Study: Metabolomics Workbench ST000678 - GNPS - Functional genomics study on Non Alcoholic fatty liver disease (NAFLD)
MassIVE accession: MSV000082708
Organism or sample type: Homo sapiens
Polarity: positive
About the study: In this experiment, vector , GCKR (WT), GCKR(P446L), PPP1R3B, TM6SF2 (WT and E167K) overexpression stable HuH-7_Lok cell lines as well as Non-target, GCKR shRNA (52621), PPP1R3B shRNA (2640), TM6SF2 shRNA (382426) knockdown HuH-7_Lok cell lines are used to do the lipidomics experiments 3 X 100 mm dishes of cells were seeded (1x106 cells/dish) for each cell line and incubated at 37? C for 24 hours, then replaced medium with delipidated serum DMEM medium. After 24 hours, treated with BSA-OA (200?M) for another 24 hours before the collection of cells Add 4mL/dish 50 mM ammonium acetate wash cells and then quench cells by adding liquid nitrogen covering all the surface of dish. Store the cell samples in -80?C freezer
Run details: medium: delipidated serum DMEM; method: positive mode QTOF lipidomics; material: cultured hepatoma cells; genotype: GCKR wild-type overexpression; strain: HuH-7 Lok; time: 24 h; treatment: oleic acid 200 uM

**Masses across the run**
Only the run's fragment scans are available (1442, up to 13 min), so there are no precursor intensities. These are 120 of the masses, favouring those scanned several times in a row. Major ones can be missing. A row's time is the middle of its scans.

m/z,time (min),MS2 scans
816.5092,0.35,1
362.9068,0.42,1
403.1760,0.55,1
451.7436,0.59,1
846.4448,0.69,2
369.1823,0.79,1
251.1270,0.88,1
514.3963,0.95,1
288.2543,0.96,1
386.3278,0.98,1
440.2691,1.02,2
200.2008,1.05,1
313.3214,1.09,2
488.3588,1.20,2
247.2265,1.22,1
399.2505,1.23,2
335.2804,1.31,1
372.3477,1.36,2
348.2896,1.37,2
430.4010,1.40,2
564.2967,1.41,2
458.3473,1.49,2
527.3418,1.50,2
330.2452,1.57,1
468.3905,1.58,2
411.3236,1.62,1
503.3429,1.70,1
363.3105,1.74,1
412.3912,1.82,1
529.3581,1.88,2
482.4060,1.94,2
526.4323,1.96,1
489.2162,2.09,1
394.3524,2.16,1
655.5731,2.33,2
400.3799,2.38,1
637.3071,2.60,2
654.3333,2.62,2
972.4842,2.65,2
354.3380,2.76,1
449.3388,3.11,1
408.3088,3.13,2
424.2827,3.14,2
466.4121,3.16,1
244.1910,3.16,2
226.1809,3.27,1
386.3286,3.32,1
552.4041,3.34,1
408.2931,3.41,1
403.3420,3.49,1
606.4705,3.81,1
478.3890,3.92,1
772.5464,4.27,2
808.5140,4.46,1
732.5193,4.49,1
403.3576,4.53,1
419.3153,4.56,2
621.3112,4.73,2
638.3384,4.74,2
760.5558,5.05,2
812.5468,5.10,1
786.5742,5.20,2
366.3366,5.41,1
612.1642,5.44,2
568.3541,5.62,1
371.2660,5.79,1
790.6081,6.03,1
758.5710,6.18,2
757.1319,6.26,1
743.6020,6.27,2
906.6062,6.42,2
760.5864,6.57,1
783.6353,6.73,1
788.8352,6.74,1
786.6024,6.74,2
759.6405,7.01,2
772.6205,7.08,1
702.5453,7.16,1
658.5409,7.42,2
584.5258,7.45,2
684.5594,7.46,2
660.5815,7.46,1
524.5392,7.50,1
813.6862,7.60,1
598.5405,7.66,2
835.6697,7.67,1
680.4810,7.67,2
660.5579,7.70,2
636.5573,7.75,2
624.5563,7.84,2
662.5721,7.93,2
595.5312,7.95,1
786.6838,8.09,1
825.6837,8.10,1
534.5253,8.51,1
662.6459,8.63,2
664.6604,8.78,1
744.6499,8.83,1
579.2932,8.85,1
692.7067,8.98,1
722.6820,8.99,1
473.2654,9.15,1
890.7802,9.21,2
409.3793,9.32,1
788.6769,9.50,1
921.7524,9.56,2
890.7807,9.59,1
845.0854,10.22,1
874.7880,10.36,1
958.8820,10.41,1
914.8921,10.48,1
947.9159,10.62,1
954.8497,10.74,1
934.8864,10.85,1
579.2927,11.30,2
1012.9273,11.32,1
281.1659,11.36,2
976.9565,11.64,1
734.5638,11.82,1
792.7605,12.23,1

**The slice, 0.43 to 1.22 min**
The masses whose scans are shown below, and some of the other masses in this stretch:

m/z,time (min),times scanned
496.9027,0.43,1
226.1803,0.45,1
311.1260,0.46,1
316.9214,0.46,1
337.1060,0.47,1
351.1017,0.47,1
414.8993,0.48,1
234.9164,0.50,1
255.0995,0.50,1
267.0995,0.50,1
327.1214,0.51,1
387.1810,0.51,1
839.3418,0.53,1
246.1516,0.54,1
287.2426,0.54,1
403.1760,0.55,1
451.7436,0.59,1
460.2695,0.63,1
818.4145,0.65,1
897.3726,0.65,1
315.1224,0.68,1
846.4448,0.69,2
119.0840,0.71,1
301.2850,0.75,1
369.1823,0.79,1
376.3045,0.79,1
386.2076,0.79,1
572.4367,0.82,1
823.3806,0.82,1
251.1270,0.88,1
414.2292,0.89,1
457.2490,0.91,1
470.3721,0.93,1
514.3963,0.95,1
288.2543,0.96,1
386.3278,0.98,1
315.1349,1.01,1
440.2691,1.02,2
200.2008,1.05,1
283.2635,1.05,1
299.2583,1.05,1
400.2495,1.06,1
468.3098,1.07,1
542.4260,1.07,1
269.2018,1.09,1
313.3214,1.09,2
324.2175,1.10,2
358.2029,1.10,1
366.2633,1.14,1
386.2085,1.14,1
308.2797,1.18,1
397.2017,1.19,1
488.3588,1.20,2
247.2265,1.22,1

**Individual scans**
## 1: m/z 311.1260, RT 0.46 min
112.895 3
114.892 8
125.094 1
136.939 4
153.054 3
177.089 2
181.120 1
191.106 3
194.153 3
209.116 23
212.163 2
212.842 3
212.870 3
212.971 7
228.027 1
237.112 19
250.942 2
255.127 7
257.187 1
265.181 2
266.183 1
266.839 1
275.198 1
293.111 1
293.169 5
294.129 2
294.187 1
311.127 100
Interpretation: Best ion formula, uncertain: C19H19O4+. The call may need more than this one scan.

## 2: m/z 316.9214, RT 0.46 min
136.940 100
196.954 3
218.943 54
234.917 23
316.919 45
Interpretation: Reads as salt cluster ion (C4H9O8PNaK2+).

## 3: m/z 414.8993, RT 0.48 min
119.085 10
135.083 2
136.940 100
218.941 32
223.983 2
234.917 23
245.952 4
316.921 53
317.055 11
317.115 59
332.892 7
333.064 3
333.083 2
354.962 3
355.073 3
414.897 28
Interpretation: Reads as inorganic or metal-containing ion.

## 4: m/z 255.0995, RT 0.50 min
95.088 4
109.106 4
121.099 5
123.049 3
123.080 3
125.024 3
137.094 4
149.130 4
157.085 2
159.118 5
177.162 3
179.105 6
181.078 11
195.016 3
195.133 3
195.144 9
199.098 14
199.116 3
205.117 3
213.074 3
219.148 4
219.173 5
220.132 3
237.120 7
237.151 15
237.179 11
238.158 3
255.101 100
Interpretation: Best ion formula, uncertain: C14H16NaO3+. The call may need more than this one scan.

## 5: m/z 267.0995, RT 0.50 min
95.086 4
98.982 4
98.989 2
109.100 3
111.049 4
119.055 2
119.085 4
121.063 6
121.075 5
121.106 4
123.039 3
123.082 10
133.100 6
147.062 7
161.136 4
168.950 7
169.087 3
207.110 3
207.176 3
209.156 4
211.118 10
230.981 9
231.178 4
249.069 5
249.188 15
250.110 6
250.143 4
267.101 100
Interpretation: Best ion formula, uncertain: C12H20KO4+. This ion alone may not settle the call.

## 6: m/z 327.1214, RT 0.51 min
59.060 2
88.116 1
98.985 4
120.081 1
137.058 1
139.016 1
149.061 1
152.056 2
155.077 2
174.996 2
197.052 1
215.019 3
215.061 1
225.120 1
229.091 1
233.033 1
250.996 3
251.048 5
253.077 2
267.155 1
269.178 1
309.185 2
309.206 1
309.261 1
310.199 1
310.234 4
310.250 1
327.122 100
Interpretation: Small ions: 120.081 C8H10N+, 59.060 C2H7N2+. Commonly read as 120.081 (phenylalanine immonium), though other structures fit. No formula scored well. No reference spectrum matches.

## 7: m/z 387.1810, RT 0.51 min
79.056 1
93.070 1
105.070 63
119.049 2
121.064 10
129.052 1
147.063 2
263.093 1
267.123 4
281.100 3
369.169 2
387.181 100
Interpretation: Likely formula C22H26O6 ([M+H]+, ion C22H27O6+).
Candidates for C22H26O6 [M+H]+, with the chance of each:
Cc1ccc(C2OC3COC(c4ccc(C)cc4)OC3C(C(O)CO)O2)cc1 51%
Cc1ccc(C2OCC(C3OC(c4ccc(C)cc4)OC3C(O)CO)O2)cc1 5%
Cc1ccc(C2OCC(C(O)C(O)C3COC(c4ccc(C)cc4)O3)O2)cc1 4%
none of these 40%
Annotated peaks:
387.181 = C22H27O6+ precursor
281.100 = C14H17O6+
267.123 = C14H19O5+
121.064 = C8H9O+
105.070 = C8H9+

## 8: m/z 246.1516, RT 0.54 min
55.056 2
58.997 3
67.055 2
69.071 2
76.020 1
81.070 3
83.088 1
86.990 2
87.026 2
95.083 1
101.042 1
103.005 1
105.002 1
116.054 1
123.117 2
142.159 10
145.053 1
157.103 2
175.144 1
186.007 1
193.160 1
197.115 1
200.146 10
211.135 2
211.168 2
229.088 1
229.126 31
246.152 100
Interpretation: [M+H]+ of C12H23NO2S; best candidate, uncertain: 2-octyl-1,3-thiazolidine-4-carboxylic acid, CCCCCCCCC1NC(C(=O)O)CS1.
Candidates for C12H23NO2S [M+H]+, with the chance of each:
2-octyl-1,3-thiazolidine-4-carboxylic acid, CCCCCCCCC1NC(C(=O)O)CS1 68%
none of these 32%
Annotated peaks:
246.152 = C12H24NO2S+ precursor
229.126 = C12H21O2S+ (loss of NH3)
200.146 = C11H22NS+ (loss of CH2O2)
142.159 = C9H20N+
123.117 = C9H15+
87.026 = C4H7S+
86.990 = C3H3OS+
81.070 = C6H9+

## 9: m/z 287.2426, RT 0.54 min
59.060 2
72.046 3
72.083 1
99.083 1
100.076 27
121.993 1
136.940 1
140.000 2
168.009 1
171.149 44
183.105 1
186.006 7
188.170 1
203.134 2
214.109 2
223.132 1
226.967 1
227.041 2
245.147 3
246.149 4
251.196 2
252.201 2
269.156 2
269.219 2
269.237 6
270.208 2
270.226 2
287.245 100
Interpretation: [M+H]+ of C14H30N4O2; best candidate, uncertain: N1,N12-Diacetylspermine, CC(=O)NCCCNCCCCNCCCNC(C)=O. This scan alone may not settle the call.
Candidates for C14H30N4O2 [M+H]+, with the chance of each:
N1,N12-Diacetylspermine, CC(=O)NCCCNCCCCNCCCNC(C)=O 53%
none of these 47%
Annotated peaks:
287.245 = C14H31N4O2+ precursor
171.149 = C9H19N2O+
100.076 = C5H10NO+

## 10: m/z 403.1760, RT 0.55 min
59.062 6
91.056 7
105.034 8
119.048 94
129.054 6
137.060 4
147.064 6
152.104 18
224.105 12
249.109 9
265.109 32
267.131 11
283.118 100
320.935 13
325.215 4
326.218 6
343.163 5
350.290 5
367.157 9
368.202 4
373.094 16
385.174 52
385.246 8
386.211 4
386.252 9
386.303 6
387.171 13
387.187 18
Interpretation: Best ion formula, uncertain: C22H27O7+. This scan alone may not settle the call.
Annotated peaks:
283.118 = C14H19O6+
224.105 = C12H16O4+•
147.064 = C6H11O4+
137.060 = C8H9O2+
129.054 = C6H9O3+
119.048 = C8H7O+
105.034 = C7H5O+

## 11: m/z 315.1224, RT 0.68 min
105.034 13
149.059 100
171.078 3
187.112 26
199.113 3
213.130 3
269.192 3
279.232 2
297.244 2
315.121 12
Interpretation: [M+H]+ of C18H18O5, probably Diethylene glycol dibenzoate, O=C(OCCOCCOC(=O)c1ccccc1)c1ccccc1. Class: Benzene and substituted derivatives.
Candidates for C18H18O5 [M+H]+, with the chance of each:
Diethylene glycol dibenzoate, O=C(OCCOCCOC(=O)c1ccccc1)c1ccccc1 86%
none of these 14%
Annotated peaks:
315.121 = C18H19O5+ precursor
187.112 = C13H15O+
149.059 = C9H9O2+ (piece *CCOC(=O)c1ccccc1)
105.034 = C7H5O+ benzoyl

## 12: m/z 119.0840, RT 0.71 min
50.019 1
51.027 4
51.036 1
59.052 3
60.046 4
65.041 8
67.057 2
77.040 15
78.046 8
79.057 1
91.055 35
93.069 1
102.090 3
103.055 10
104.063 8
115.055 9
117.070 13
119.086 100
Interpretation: Small ions: 91.055 C7H7+. Commonly read as 91.055 (benzyl or tropylium), though other structures fit. No formula scored well. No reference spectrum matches.

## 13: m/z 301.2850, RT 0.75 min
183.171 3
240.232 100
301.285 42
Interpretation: Likely lauramidopropyl dimethylamine oxide, CCCCCCCCCCCC(=O)NCCC[N+](C)(C)[O-] or a close isomer (C17H36N2O2, [M+H]+). Class: Fatty Acyls.
Annotated peaks:
301.285 = C17H37N2O2+ precursor
240.232 = C15H30NO+ (loss of C2H7NO)

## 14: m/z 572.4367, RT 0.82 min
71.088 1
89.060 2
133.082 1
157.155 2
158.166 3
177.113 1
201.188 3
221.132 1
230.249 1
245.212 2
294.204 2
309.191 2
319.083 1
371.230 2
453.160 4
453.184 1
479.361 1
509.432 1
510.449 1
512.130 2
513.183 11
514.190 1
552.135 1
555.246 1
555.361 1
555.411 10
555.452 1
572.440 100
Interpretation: Precursor loses NH3 to 555.411. Small ions: 89.060 C4H9O2+. Commonly read as 89.060 (polyethylene glycol unit), though other structures fit. No formula scored well. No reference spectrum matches.

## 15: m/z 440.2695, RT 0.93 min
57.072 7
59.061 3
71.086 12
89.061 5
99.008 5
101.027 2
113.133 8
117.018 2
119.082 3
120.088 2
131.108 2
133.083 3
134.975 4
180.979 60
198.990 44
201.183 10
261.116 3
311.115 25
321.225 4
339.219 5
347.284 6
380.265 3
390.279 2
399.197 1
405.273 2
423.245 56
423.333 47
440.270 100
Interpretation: [M+NH4]+ of C20H38O7S; best candidate, uncertain: Docusate, CCCCC(CC)COC(=O)CC(C(=O)OCC(CC)CCCC)S(=O)(=O)O. This scan alone may not settle the call.
Candidates for C20H38O7S [M+NH4]+, with the chance of each:
Docusate, CCCCC(CC)COC(=O)CC(C(=O)OCC(CC)CCCC)S(=O)(=O)O 61%
1,4-dioctoxy-1,4-dioxobutane-2-sulfonic acid, CCCCCCCCOC(=O)CC(C(=O)OCCCCCCCC)S(=O)(=O)O 3%
none of these 36%
Annotated peaks:
440.270 = C20H42NO7S+ precursor
380.265 = C18H38NO7+ (loss of C2H4S)
339.219 = C16H35O5S+
311.115 = C12H23O7S+
198.990 = C4H7O7S+
180.979 = C4H5O6S+
134.975 = C3H3O4S+
113.133 = C8H17+
99.008 = C4H3O3+
71.086 = C5H11+

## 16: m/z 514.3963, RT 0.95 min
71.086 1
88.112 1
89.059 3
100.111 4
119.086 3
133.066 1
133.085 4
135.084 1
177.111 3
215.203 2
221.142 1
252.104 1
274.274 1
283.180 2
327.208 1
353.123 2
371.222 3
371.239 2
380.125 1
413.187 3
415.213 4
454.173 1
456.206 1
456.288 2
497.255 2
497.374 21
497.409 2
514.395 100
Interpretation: Small ions: 119.086 C9H11+, 89.059 C4H9O2+, 88.112 C5H14N+. Commonly read as 89.059 (polyethylene glycol unit), though other structures fit. No formula scored well. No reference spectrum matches.

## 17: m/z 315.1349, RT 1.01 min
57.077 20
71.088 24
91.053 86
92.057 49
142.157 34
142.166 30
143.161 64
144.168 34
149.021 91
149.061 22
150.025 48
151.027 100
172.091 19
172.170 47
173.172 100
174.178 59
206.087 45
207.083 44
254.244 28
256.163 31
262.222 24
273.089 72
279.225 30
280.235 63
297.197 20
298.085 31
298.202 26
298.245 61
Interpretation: Small ions: 91.053 C7H7+. Commonly read as 91.053 (benzyl or tropylium), though other structures fit. No formula scored well. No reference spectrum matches.

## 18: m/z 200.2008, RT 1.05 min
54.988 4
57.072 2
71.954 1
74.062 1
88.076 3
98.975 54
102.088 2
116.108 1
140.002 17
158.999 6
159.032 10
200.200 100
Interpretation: Best ion formula, uncertain: C12H26NO+. The call may need more than this one scan.

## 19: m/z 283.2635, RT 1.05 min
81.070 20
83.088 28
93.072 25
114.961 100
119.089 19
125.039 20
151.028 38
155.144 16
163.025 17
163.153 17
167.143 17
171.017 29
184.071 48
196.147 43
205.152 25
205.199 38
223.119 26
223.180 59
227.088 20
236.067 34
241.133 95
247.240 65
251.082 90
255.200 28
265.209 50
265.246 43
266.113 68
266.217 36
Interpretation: Small ions: 167.143 C11H19O+, 81.070 C6H9+. No formula scored well. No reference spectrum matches.

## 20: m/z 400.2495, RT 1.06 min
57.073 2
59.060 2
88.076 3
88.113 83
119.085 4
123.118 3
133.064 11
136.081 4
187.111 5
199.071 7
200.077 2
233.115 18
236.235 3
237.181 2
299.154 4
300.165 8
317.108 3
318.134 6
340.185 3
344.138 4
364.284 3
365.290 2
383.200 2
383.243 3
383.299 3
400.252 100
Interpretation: Small ions: 119.085 C9H11+, 88.113 C5H14N+. No formula scored well. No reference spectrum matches.

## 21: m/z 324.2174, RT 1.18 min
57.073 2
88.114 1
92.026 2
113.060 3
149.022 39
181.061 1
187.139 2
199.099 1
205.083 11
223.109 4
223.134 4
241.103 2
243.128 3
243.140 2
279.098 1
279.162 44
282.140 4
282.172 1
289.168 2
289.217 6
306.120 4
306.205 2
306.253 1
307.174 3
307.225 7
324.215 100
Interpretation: Best ion formula, uncertain: C18H30NO4+. This scan alone may not settle the call.

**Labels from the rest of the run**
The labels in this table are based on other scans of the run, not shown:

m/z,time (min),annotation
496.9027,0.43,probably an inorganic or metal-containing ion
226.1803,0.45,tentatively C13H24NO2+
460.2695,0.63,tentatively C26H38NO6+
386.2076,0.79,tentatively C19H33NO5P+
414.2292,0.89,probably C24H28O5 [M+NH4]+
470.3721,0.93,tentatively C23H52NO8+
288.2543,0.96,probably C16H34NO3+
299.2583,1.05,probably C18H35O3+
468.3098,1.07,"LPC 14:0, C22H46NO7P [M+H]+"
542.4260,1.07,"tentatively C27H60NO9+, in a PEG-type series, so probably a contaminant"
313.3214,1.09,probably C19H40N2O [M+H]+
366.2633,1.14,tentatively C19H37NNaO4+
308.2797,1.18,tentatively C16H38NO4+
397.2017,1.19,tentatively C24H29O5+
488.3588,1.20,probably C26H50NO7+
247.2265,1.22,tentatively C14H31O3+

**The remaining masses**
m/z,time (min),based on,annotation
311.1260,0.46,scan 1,tentatively C19H19O4+
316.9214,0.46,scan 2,probably a salt cluster ion
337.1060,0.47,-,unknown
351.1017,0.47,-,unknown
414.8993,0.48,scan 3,probably an inorganic or metal-containing ion
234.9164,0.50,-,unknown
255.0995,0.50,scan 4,tentatively C14H16NaO3+
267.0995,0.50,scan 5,tentatively C12H20KO4+
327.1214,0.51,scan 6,unknown
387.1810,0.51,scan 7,probably C22H26O6 [M+H]+
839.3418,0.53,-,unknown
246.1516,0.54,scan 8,"tentatively 2-octyl-1,3-thiazolidine-4-carboxylic acid, C12H23NO2S [M+H]+"
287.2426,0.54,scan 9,"tentatively N1,N12-Diacetylspermine, C14H30N4O2 [M+H]+"
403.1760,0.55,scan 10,tentatively C22H27O7+
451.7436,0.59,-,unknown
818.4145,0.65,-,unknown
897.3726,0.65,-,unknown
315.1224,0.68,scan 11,"likely Diethylene glycol dibenzoate, C18H18O5 [M+H]+, usually a lab contaminant"
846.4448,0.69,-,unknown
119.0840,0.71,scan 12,unknown
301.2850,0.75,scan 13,"likely lauramidopropyl dimethylamine oxide or an isomer, C17H36N2O2 [M+H]+, usually a lab contaminant"
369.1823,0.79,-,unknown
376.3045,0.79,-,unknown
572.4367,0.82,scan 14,unknown
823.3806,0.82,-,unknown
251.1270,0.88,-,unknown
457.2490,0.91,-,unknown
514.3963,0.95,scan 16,unknown
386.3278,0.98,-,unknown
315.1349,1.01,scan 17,unknown
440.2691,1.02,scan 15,"tentatively Docusate, C20H38O7S [M+NH4]+, usually a lab contaminant"
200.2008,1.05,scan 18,tentatively C12H26NO+
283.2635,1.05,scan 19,unknown
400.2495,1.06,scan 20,unknown
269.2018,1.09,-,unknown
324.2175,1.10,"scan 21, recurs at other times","tentatively C18H30NO4+ (perhaps background, or a peak's tail)"
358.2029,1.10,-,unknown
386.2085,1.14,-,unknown